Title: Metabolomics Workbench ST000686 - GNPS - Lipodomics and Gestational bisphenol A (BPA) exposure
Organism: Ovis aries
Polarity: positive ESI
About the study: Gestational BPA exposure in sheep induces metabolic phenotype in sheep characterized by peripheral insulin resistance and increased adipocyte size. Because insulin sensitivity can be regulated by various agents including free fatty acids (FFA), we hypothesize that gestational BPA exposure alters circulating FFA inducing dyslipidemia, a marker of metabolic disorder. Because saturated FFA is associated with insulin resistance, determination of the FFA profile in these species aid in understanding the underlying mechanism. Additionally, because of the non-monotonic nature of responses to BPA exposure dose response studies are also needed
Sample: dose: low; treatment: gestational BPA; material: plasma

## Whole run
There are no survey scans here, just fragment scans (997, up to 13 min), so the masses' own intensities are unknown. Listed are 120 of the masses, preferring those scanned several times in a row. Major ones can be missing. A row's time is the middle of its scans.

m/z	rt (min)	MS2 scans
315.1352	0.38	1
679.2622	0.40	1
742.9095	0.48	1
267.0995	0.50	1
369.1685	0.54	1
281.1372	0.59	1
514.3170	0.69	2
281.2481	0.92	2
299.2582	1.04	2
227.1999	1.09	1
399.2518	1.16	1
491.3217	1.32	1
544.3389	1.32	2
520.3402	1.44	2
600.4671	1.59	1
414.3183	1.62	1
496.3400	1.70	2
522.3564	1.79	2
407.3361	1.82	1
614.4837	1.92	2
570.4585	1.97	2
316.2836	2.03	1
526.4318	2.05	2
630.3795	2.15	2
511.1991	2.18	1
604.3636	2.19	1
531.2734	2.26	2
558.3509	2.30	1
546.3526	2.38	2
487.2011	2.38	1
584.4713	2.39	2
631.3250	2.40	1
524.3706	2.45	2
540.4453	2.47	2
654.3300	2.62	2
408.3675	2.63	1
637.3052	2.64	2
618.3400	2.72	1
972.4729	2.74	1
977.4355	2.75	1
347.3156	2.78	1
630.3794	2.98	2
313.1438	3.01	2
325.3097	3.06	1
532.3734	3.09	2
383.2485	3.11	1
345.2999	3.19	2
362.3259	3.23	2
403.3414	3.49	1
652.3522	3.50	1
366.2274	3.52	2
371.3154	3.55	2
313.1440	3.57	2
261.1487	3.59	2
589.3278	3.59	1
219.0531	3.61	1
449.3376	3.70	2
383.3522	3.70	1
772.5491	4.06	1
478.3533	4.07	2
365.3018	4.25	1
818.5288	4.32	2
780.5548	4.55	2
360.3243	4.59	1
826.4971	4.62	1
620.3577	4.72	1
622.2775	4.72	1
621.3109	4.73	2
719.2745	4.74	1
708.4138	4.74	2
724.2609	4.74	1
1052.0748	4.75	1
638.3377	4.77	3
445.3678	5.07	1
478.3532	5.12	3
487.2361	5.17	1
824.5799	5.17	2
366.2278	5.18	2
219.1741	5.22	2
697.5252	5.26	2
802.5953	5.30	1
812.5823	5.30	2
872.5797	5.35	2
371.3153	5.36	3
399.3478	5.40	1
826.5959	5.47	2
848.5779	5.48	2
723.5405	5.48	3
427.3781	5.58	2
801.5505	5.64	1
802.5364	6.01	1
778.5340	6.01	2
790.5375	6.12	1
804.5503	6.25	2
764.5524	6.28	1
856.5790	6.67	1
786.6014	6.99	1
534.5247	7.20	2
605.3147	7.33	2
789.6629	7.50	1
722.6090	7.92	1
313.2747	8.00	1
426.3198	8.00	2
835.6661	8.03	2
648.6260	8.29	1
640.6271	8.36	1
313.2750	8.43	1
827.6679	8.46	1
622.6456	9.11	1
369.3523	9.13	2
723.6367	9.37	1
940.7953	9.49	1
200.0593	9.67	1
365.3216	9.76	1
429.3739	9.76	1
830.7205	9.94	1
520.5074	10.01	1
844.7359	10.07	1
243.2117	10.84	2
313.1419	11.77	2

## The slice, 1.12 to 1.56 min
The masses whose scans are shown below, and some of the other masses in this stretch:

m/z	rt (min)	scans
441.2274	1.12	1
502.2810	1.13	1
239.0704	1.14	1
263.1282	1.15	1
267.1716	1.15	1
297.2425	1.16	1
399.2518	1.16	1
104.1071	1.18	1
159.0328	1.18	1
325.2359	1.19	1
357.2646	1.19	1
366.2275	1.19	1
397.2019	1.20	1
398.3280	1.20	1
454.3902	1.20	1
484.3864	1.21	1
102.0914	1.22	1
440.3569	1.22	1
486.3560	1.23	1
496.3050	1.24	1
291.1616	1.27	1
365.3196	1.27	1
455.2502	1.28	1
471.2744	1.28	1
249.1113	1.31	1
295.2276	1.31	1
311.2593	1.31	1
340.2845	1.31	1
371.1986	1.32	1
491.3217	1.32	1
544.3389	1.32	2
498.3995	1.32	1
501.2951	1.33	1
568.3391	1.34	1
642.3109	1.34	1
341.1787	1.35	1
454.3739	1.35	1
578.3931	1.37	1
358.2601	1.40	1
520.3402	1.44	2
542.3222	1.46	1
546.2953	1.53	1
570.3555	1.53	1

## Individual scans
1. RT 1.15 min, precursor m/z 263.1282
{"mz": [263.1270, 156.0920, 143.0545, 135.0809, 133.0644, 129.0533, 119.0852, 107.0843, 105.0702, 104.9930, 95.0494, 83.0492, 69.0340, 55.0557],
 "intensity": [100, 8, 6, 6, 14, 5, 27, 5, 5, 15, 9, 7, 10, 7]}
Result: Likely formula C15H18O4 ([M+H]+, ion C15H19O4+). This scan alone may not settle the call.
Peak assignments: 69.0340 C4H5O+; 83.0492 C5H7O+; 95.0494 C6H7O+; 105.0702 C8H9+; 107.0843 C8H11+; 119.0852 C9H11+; 129.0533 C6H9O3+; 133.0644 C9H9O+; 135.0809 C9H11O+; 263.1270 C15H19O4+ (precursor)

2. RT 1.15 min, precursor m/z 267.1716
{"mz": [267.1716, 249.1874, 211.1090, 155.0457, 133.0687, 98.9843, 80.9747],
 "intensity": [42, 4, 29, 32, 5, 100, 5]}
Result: [M+H]+ of C12H27O4P: Tributyl phosphate, CCCCOP(=O)(OCCCC)OCCCC. Likely class: Organic phosphoric acids and derivatives.
Peak assignments: 80.9747 H2O3P+; 98.9843 H4O4P+; 155.0457 C4H12O4P+; 211.1090 C8H20O4P+ (piece *OP(=O)(OCCCC)OCCCC); 267.1716 C12H28O4P+ (precursor)
Ranked candidates for C12H27O4P [M+H]+: 0.92 Tributyl phosphate, CCCCOP(=O)(OCCCC)OCCCC; 0.08 none of these

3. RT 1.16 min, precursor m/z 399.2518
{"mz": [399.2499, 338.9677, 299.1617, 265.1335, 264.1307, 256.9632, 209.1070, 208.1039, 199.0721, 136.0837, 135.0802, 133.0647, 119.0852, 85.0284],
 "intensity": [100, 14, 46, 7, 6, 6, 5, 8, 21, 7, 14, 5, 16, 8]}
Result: [M+H]+ of C18H39O7P; a weak lead is Tri(butoxyethyl)phosphate, CCCCOCCOP(=O)(OCCOCCCC)OCCOCCCC or something close to it.
Peak assignments: 85.0284 C4H5O2+; 119.0852 C9H11+; 133.0647 C9H9O+; 135.0802 C9H11O+; 199.0721 C6H16O5P+; 299.1617 C12H28O6P+; 399.2499 C18H40O7P+ (precursor)
Ranked candidates for C18H39O7P [M+H]+: 0.70 Tri(butoxyethyl)phosphate, CCCCOCCOP(=O)(OCCOCCCC)OCCOCCCC; 0.05 tris[1-(2-methylpropoxy)ethyl] phosphate, CC(C)COC(C)OP(=O)(OC(C)OCC(C)C)OC(C)OCC(C)C; 0.25 none of these

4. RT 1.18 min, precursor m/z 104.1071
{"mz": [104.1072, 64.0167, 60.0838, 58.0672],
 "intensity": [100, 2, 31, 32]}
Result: Ion formula C5H14NO+; adduct and structure open. This scan alone may not settle the call.

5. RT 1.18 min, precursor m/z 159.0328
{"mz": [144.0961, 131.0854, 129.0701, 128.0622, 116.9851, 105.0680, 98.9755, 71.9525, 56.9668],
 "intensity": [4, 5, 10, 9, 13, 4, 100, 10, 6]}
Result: Likely inorganic or metal-containing ion.

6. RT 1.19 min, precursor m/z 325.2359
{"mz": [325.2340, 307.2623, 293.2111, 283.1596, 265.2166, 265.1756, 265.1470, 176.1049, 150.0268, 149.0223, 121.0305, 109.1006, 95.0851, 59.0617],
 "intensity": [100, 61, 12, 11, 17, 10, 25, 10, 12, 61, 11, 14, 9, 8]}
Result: Losses from the precursor: CH4O to 293.2111, C2H4O2 to 265.2166. Low-mass fragments fit 95.0851 C7H11+.

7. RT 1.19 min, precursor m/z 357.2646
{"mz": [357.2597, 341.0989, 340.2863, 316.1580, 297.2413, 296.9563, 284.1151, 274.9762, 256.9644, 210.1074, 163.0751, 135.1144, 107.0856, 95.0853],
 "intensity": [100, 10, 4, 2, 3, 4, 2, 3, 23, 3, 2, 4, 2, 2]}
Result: Low-mass fragments fit 107.0856 C8H11+, 95.0853 C7H11+.

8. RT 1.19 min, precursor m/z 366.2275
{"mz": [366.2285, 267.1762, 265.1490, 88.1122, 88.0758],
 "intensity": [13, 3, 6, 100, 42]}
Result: Tentative formulas, best first: C20H32NO5+, score 0.72. Assuming C20H32NO5+: fragment formulas: 88.1122 C5H14N+, 88.0758 C4H10NO+.

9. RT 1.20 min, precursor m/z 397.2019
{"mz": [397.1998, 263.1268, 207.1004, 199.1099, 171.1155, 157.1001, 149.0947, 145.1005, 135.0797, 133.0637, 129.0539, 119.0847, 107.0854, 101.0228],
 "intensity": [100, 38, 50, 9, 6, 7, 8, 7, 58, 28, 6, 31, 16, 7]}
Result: Tentative composition C24H29O5+.
Peak assignments: 101.0228 C4H5O3+; 107.0854 C8H11+; 119.0847 C9H11+; 129.0539 C6H9O3+; 133.0637 C9H9O+; 135.0797 C9H11O+; 145.1005 C11H13+; 149.0947 C10H13O+; 157.1001 C12H13+; 171.1155 C13H15+; 207.1004 C12H15O3+; 263.1268 C15H19O4+; 397.1998 C24H29O5+ (precursor)
Ranked candidates for C24H30O6 [M+H-H2O]+: 0.10 Dimethyldibenzylidene sorbitol, Cc1ccc(C2OC3COC(c4ccc(C)c(C)c4)OC3C(C(O)CO)O2)cc1C; 0.03 Cc1cc(C)cc(C2OC3COC(c4cc(C)cc(C)c4)OC3C(C(O)CO)O2)c1; 0.87 none of these

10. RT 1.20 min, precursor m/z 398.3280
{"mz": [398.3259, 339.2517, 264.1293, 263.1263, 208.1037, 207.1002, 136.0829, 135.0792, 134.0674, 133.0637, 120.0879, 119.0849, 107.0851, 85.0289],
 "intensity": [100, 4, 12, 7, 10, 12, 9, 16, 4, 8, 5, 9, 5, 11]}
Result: Level 3: CAR 16:1 | C23H43NO4 | [M+H]+.
Peak assignments: 85.0289 C4H5O2+; 107.0851 C8H11+; 119.0849 C9H11+; 133.0637 C9H9O+; 135.0792 C9H11O+; 207.1002 C12H15O3+; 339.2517 C20H35O4+; 398.3259 C23H44NO4+ (precursor)

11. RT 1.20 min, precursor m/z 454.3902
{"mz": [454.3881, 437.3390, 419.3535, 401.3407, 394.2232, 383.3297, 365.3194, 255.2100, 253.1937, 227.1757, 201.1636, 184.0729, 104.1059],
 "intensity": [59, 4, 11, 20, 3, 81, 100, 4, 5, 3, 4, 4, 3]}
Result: Likely formula C27H48O4 ([M+NH4]+, ion C27H52NO4+). Likely class: Steroids and steroid derivatives.
Peak assignments: 365.3194 C27H41+; 383.3297 C27H43O+; 401.3407 C27H45O2+; 419.3535 C27H47O3+; 454.3881 C27H52NO4+ (precursor)
Ranked candidates for C27H48O4 [M+NH4]+: 0.11 5beta-cholestane-3alpha,7alpha,12alpha,26-tetrol, CC(CO)CCCC(C)C1CCC2C3C(O)CC4CC(O)CCC4(C)C3CC(O)C12C; 0.09 Cholestane-3,7,12,25-tetrol, CC(CCCC(C)(C)O)C1CCC2C3C(O)CC4CC(O)CCC4(C)C3CC(O)C12C; 0.07 5beta-Cholestane-3alpha,7alpha,12alpha,23-tetrol, CC(C)CC(O)CC(C)C1CCC2C3C(O)CC4CC(O)CCC4(C)C3CC(O)C12C; 0.04 5beta-cholestane-3alpha,7alpha,12alpha,24-tetrol, CC(C)C(O)CCC(C)C1CCC2C3C(O)CC4CC(O)CCC4(C)C3CC(O)C12C; 0.69 none of these

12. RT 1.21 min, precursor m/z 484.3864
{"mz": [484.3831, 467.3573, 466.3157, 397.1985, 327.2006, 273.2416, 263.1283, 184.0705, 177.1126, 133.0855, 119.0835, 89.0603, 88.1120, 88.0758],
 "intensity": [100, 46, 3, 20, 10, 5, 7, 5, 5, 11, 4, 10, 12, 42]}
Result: Ion formula C24H54NO8+; adduct and structure open. Likely class: Organooxygen compounds.
Peak assignments: 89.0603 C4H9O2+; 133.0855 C6H13O3+; 177.1126 C8H17O4+; 327.2006 C14H31O8+; 467.3573 C24H51O8+; 484.3831 C24H54NO8+ (precursor)

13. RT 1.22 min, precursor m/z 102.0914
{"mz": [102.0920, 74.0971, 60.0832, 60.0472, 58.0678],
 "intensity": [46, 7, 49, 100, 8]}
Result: Tentative composition C5H12NO+.

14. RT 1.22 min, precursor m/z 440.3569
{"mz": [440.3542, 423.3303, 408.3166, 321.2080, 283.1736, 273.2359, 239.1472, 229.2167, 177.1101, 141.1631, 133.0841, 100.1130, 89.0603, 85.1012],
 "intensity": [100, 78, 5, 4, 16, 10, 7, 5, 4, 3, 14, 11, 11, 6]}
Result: [M+NH4]+ of C22H46O7; a weak lead is CCCCCCCCCCOCCOCCOCCOCCOCCOCCO or something close to it.
Peak assignments: 85.1012 C6H13+; 89.0603 C4H9O2+; 229.2167 C14H29O2+; 239.1472 C10H23O6+; 283.1736 C12H27O7+; 423.3303 C22H47O7+; 440.3542 C22H50NO7+ (precursor)

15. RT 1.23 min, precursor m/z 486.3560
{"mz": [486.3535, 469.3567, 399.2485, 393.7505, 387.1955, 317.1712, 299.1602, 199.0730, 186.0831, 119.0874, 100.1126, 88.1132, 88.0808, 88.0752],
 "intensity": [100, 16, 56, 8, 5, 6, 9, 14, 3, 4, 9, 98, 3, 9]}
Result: Low-mass fragments fit 100.1126 C6H14N+, 88.1132 C5H14N+, 88.0752 C4H10NO+.

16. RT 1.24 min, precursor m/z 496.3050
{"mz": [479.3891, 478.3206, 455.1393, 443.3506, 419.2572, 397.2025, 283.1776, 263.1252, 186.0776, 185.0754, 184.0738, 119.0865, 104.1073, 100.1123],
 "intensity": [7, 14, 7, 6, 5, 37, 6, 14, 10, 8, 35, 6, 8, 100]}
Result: Low-mass fragments fit 119.0865 C9H11+, 104.1073 C5H14NO+, 100.1123 C6H14N+.

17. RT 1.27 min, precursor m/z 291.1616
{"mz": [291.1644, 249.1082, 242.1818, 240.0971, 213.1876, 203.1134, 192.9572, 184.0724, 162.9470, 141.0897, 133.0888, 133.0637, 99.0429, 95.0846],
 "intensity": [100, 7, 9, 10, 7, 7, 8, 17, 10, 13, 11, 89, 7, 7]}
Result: Unknown.

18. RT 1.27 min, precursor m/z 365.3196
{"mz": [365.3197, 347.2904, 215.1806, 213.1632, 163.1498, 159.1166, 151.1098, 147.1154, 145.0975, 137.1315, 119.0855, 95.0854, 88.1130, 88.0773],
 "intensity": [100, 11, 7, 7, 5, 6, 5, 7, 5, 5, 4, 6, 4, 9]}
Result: Tentative composition C27H41+. Another ion of the same compound would help confirm this.

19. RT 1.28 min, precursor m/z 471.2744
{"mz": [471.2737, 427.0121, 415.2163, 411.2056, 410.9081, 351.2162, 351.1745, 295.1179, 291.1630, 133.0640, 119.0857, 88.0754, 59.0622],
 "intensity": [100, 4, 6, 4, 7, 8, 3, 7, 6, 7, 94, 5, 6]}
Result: Low-mass fragments fit 119.0857 C9H11+, 88.0754 C4H10NO+.

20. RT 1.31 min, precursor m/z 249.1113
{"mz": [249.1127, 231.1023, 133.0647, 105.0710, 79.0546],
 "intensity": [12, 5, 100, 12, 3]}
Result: Ion formula C14H17O4+; adduct and structure open.
Peak assignments: 105.0710 C8H9+; 133.0647 C9H9O+; 231.1023 C14H15O3+; 249.1127 C14H17O4+ (precursor)

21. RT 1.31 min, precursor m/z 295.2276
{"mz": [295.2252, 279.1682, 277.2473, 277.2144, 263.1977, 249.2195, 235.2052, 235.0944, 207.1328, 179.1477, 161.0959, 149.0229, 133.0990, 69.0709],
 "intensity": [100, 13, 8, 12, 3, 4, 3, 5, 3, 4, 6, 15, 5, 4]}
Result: Tentative composition C18H31O3+.

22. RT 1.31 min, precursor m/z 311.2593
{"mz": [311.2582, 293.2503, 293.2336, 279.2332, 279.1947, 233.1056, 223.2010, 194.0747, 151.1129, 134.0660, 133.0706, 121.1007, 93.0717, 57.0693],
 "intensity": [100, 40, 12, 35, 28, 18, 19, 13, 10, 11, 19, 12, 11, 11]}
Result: Tentative composition C19H35O3+.

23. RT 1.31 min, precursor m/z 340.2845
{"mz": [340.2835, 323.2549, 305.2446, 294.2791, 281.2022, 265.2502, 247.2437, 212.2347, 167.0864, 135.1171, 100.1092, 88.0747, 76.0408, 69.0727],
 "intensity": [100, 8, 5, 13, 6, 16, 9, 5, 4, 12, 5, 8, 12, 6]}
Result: Ion formula C20H38NO3+; adduct and structure open. This scan alone may not settle the call.

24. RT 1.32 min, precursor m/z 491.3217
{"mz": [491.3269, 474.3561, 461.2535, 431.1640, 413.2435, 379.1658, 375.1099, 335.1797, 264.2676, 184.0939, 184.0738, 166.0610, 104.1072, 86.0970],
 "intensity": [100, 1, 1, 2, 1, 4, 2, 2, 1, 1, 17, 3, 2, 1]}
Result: Tentatively the lipid SM 19:2;O2 (C24H47N2O6P, [M+H]+). This scan alone may not settle the call.
Peak assignments: 86.0970 C5H12N+; 104.1072 C5H14NO+; 184.0738 C5H15NO4P+; 264.2676 C18H34N+; 413.2435 C22H38O5P+; 491.3269 C24H48N2O6P+ (precursor)

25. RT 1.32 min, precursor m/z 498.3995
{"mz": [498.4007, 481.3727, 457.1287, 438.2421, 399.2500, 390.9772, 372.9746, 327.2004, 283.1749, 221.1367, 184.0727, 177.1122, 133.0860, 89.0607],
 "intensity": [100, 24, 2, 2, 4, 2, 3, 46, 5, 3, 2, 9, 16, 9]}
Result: Likely formula C25H52O8 ([M+NH4]+, ion C25H56NO8+). Likely class: Organooxygen compounds.
Peak assignments: 89.0607 C4H9O2+; 133.0860 C6H13O3+; 177.1122 C8H17O4+; 221.1367 C10H21O5+; 283.1749 C12H27O7+; 327.2004 C14H31O8+; 481.3727 C25H53O8+; 498.4007 C25H56NO8+ (precursor)

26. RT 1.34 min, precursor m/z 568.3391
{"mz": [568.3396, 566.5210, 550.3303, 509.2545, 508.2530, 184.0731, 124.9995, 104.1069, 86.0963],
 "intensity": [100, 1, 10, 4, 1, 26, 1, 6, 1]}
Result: Level 3: LPC 22:6 | C30H50NO7P | [M+H]+.
Peak assignments: 104.1069 C5H14NO+; 124.9995 C2H6O4P+; 184.0731 C5H15NO4P+; 550.3303 C30H49NO6P+; 568.3396 C30H51NO7P+ (precursor)

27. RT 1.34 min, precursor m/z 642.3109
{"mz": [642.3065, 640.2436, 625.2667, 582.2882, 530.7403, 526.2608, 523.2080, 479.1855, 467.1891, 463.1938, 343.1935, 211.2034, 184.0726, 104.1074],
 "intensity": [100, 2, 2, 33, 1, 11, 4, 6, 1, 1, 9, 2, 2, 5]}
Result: Losses from the precursor: C2H4O2 to 582.2882. Low-mass fragments fit 104.1074 C5H14NO+.

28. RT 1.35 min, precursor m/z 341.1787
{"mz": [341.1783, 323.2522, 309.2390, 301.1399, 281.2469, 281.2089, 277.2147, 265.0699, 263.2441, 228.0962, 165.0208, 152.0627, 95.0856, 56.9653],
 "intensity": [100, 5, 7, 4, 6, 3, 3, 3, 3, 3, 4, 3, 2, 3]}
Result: Low-mass fragments fit 95.0856 C7H11+.

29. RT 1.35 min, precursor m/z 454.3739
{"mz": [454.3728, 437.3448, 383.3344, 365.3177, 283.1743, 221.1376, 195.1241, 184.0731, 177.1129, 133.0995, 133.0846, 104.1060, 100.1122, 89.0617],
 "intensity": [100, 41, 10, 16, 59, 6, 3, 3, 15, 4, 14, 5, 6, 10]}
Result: Likely formula C23H48O7 ([M+NH4]+, ion C23H52NO7+). Likely class: Organooxygen compounds.
Peak assignments: 133.0846 C6H13O3+; 177.1129 C8H17O4+; 195.1241 C8H19O5+; 221.1376 C10H21O5+; 283.1743 C12H27O7+; 437.3448 C23H49O7+; 454.3728 C23H52NO7+ (precursor)
Ranked candidates for C23H48O7 [M+NH4]+: 0.39 CCCCCCCCCCCOCCOCCOCCOCCOCCOCCO; 0.03 CCCCCCCCCC(C)OCCOCCOCCOCCOCCOCCO (in silico); 0.58 none of these

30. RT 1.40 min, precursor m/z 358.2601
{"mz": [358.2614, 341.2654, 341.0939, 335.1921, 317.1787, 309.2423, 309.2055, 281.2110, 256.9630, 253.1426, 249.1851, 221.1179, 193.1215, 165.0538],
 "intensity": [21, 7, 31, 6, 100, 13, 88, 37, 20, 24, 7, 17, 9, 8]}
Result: Tentative composition C19H36NO5+. Some main peaks are unassigned, so the spectrum may be mixed.

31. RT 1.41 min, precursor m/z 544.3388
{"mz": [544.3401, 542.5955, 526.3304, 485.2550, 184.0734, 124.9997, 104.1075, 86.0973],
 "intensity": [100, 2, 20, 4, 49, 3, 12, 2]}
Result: lysophosphatidylcholine; LPC 20:4; C28H50NO7P; [M+H]+.
Peak assignments: 104.1075 C5H14NO+; 124.9997 C2H6O4P+; 184.0734 C5H15NO4P+; 526.3304 C28H49NO6P+; 544.3401 C28H51NO7P+ (precursor)

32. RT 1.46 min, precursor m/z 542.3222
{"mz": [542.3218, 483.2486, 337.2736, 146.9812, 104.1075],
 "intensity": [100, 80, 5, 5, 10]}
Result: Likely formula C26H50NO7P ([M+Na]+, ion C26H50NNaO7P+). Likely class: Glycerophospholipids.
Peak assignments: 104.1075 C5H14NO+; 146.9812 C2H5NaO4P+; 483.2486 C23H41NaO7P+; 542.3218 C26H50NNaO7P+ (precursor)

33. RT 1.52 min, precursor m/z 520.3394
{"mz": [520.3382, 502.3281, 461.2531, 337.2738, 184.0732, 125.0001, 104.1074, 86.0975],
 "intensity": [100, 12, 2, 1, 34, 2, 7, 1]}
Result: Elutes with scan 32, and the two masses fit one molecule, C26H50NO7P, as [M+Na]+ there and [M+H]+ here. Fragments are those of a lysophosphatidylcholine. Mass fits LPC 18:2, C26H50NO7P, as [M+H]+.
Peak assignments: 104.1074 C5H14NO+; 125.0001 C2H6O4P+; 184.0732 C5H15NO4P+; 502.3281 C26H49NO6P+; 520.3382 C26H51NO7P+ (precursor)

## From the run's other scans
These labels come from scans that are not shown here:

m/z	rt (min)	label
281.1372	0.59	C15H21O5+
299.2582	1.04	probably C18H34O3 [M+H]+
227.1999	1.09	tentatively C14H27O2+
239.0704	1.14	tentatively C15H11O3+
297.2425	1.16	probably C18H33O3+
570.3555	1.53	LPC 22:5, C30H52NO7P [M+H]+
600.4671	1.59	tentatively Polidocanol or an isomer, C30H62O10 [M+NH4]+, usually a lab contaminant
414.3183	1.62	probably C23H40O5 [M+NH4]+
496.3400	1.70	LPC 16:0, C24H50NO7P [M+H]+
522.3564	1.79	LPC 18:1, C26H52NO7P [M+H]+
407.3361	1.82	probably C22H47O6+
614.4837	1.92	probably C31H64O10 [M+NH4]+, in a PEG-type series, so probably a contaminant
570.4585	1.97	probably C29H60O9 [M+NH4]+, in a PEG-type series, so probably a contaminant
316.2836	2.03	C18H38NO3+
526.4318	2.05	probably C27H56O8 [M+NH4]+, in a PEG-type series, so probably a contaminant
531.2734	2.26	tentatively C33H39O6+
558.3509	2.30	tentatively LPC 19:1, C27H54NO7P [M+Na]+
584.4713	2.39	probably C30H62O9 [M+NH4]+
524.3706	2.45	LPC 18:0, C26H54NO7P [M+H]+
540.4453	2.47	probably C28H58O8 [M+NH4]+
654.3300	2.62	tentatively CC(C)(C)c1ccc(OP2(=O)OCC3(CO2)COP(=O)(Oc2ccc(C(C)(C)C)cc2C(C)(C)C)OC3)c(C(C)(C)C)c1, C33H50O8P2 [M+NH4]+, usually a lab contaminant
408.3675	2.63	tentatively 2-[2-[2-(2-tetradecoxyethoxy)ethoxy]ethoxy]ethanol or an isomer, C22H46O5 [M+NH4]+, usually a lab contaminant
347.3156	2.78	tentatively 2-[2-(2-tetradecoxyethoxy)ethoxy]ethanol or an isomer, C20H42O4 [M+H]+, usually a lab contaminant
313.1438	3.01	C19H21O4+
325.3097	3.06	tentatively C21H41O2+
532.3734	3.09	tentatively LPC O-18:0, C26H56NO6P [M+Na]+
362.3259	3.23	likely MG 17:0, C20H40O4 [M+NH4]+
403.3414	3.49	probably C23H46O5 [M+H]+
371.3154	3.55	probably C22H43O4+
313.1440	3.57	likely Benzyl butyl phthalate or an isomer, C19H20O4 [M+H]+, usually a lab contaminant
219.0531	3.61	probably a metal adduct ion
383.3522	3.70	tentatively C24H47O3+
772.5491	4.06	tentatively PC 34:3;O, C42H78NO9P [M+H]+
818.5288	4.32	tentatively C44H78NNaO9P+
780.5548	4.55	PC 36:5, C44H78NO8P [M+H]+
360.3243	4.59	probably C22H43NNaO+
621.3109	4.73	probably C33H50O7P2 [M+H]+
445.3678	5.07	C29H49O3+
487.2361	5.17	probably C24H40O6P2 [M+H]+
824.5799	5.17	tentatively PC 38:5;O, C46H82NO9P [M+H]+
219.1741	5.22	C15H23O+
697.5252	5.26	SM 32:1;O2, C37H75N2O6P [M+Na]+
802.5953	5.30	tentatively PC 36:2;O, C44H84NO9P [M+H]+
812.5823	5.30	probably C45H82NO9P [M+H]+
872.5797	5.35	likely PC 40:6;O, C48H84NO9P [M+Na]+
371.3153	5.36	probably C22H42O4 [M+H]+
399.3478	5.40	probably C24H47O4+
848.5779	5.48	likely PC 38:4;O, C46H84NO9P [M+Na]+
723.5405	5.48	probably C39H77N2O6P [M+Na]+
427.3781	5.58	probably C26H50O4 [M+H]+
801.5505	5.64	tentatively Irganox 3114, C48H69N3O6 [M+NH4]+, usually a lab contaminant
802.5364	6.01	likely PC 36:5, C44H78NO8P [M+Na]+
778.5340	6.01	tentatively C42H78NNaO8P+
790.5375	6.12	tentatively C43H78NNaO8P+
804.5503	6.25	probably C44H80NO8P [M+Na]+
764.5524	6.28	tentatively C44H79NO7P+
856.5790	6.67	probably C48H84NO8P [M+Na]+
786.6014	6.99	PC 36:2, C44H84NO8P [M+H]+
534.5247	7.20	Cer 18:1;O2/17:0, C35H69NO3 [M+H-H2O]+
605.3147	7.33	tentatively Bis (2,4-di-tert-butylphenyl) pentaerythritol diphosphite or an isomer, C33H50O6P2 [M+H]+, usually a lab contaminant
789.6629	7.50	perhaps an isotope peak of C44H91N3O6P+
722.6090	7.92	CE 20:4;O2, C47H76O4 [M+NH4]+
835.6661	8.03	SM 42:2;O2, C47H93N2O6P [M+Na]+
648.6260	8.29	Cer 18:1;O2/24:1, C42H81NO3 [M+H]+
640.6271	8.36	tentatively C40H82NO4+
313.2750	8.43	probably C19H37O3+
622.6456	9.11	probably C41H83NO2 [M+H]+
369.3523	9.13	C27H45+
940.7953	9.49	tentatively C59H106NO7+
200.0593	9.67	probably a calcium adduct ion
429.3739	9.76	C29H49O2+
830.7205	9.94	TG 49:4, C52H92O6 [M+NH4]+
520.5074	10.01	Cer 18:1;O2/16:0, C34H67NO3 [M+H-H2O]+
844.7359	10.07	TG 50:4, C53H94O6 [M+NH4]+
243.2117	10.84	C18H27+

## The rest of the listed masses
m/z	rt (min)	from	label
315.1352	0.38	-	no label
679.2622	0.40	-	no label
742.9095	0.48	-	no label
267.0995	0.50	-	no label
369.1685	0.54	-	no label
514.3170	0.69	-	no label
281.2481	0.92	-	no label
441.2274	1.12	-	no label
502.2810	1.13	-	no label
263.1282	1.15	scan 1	probably C15H18O4 [M+H]+
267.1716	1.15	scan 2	Tributyl phosphate, C12H27O4P [M+H]+, usually a lab contaminant
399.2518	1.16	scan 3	tentatively Tri(butoxyethyl)phosphate or an isomer, C18H39O7P [M+H]+, usually a lab contaminant
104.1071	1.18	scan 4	probably C5H14NO+
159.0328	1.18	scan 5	probably an inorganic or metal-containing ion
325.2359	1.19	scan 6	no label
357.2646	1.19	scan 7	no label
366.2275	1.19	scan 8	no label
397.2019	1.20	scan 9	tentatively C24H29O5+
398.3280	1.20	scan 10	CAR 16:1, C23H43NO4 [M+H]+
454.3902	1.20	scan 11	probably C27H48O4 [M+NH4]+
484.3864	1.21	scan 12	C24H54NO8+
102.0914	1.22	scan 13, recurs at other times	tentatively C5H12NO+ (perhaps background, or a peak's tail)
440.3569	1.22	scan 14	tentatively CCCCCCCCCCOCCOCCOCCOCCOCCOCCO or an isomer, C22H46O7 [M+NH4]+, usually a lab contaminant
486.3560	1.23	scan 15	no label
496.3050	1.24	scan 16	no label
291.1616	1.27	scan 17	no label
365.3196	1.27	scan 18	tentatively C27H41+
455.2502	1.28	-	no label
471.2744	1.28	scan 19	no label
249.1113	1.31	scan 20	C14H17O4+
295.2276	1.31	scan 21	tentatively C18H31O3+
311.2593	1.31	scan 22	tentatively C19H35O3+
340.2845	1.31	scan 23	probably C20H38NO3+
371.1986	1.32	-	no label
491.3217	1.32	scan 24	tentatively SM 19:2;O2, C24H47N2O6P [M+H]+
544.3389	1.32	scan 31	LPC 20:4, C28H50NO7P [M+H]+
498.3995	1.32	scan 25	probably C25H52O8 [M+NH4]+
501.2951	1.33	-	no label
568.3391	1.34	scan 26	LPC 22:6, C30H50NO7P [M+H]+
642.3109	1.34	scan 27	no label
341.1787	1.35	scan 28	no label
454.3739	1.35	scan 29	probably C23H48O7 [M+NH4]+
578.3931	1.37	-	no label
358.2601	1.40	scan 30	tentatively C19H36NO5+ (the spectrum may be mixed)
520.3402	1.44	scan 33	LPC 18:2, C26H50NO7P [M+H]+
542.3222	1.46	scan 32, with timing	probably [M+Na]+ of the molecule that gives 520.3402 (LPC 18:2)
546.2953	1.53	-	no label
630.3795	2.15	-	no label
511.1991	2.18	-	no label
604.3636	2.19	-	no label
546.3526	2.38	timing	probably [M+Na]+ of the molecule that gives 524.3706 (LPC 18:0)
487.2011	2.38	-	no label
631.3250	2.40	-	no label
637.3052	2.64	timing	probably [M+H]+ of the molecule that gives 654.3300 (C33H50O8P2), usually a lab contaminant
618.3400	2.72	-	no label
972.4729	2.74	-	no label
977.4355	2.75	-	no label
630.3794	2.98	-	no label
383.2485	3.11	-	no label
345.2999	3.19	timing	probably [M+H]+ of the molecule that gives 362.3259 (likely MG 17:0)
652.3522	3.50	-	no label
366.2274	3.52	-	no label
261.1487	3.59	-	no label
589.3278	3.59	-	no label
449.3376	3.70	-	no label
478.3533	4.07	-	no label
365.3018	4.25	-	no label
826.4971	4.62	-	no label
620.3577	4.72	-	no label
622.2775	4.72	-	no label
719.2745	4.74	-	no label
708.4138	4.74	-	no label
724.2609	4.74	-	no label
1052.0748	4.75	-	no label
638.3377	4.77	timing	probably [M+NH4]+ of the molecule that gives 621.3109 (C33H50O7P2)
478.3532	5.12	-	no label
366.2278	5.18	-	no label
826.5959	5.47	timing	probably [M+H]+ of the molecule that gives 848.5779 (likely PC 38:4;O)
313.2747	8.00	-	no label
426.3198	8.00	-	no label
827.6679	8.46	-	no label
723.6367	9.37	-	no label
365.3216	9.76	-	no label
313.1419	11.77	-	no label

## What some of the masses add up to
- At 1.44 min, 2 masses probably come from one molecule, LPC 18:2 (C26H50NO7P): 520.3402 [M+H]+ and 542.3222 [M+Na]+.
- At 2.45 min, 2 masses probably come from one molecule, LPC 18:0 (C26H54NO7P): 524.3706 [M+H]+ and 546.3526 [M+Na]+.
- At 2.62 min, 2 masses probably come from one molecule, tentatively CC(C)(C)c1ccc(OP2(=O)OCC3(CO2)COP(=O)(Oc2ccc(C(C)(C)C)cc2C(C)(C)C)OC3)c(C(C)(C)C)c1 (C33H50O8P2), usually a lab contaminant: 654.3300 [M+NH4]+ and 637.3052 [M+H]+.
- At 3.23 min, 2 masses probably come from one molecule, likely MG 17:0 (C20H40O4): 362.3259 [M+NH4]+ and 345.2999 [M+H]+.
- At 4.73 min, 2 masses probably come from one molecule, C33H50O7P2: 621.3109 [M+H]+ and 638.3377 [M+NH4]+.
- At 5.48 min, 2 masses probably come from one molecule, likely PC 38:4;O (C46H84NO9P): 848.5779 [M+Na]+ and 826.5959 [M+H]+.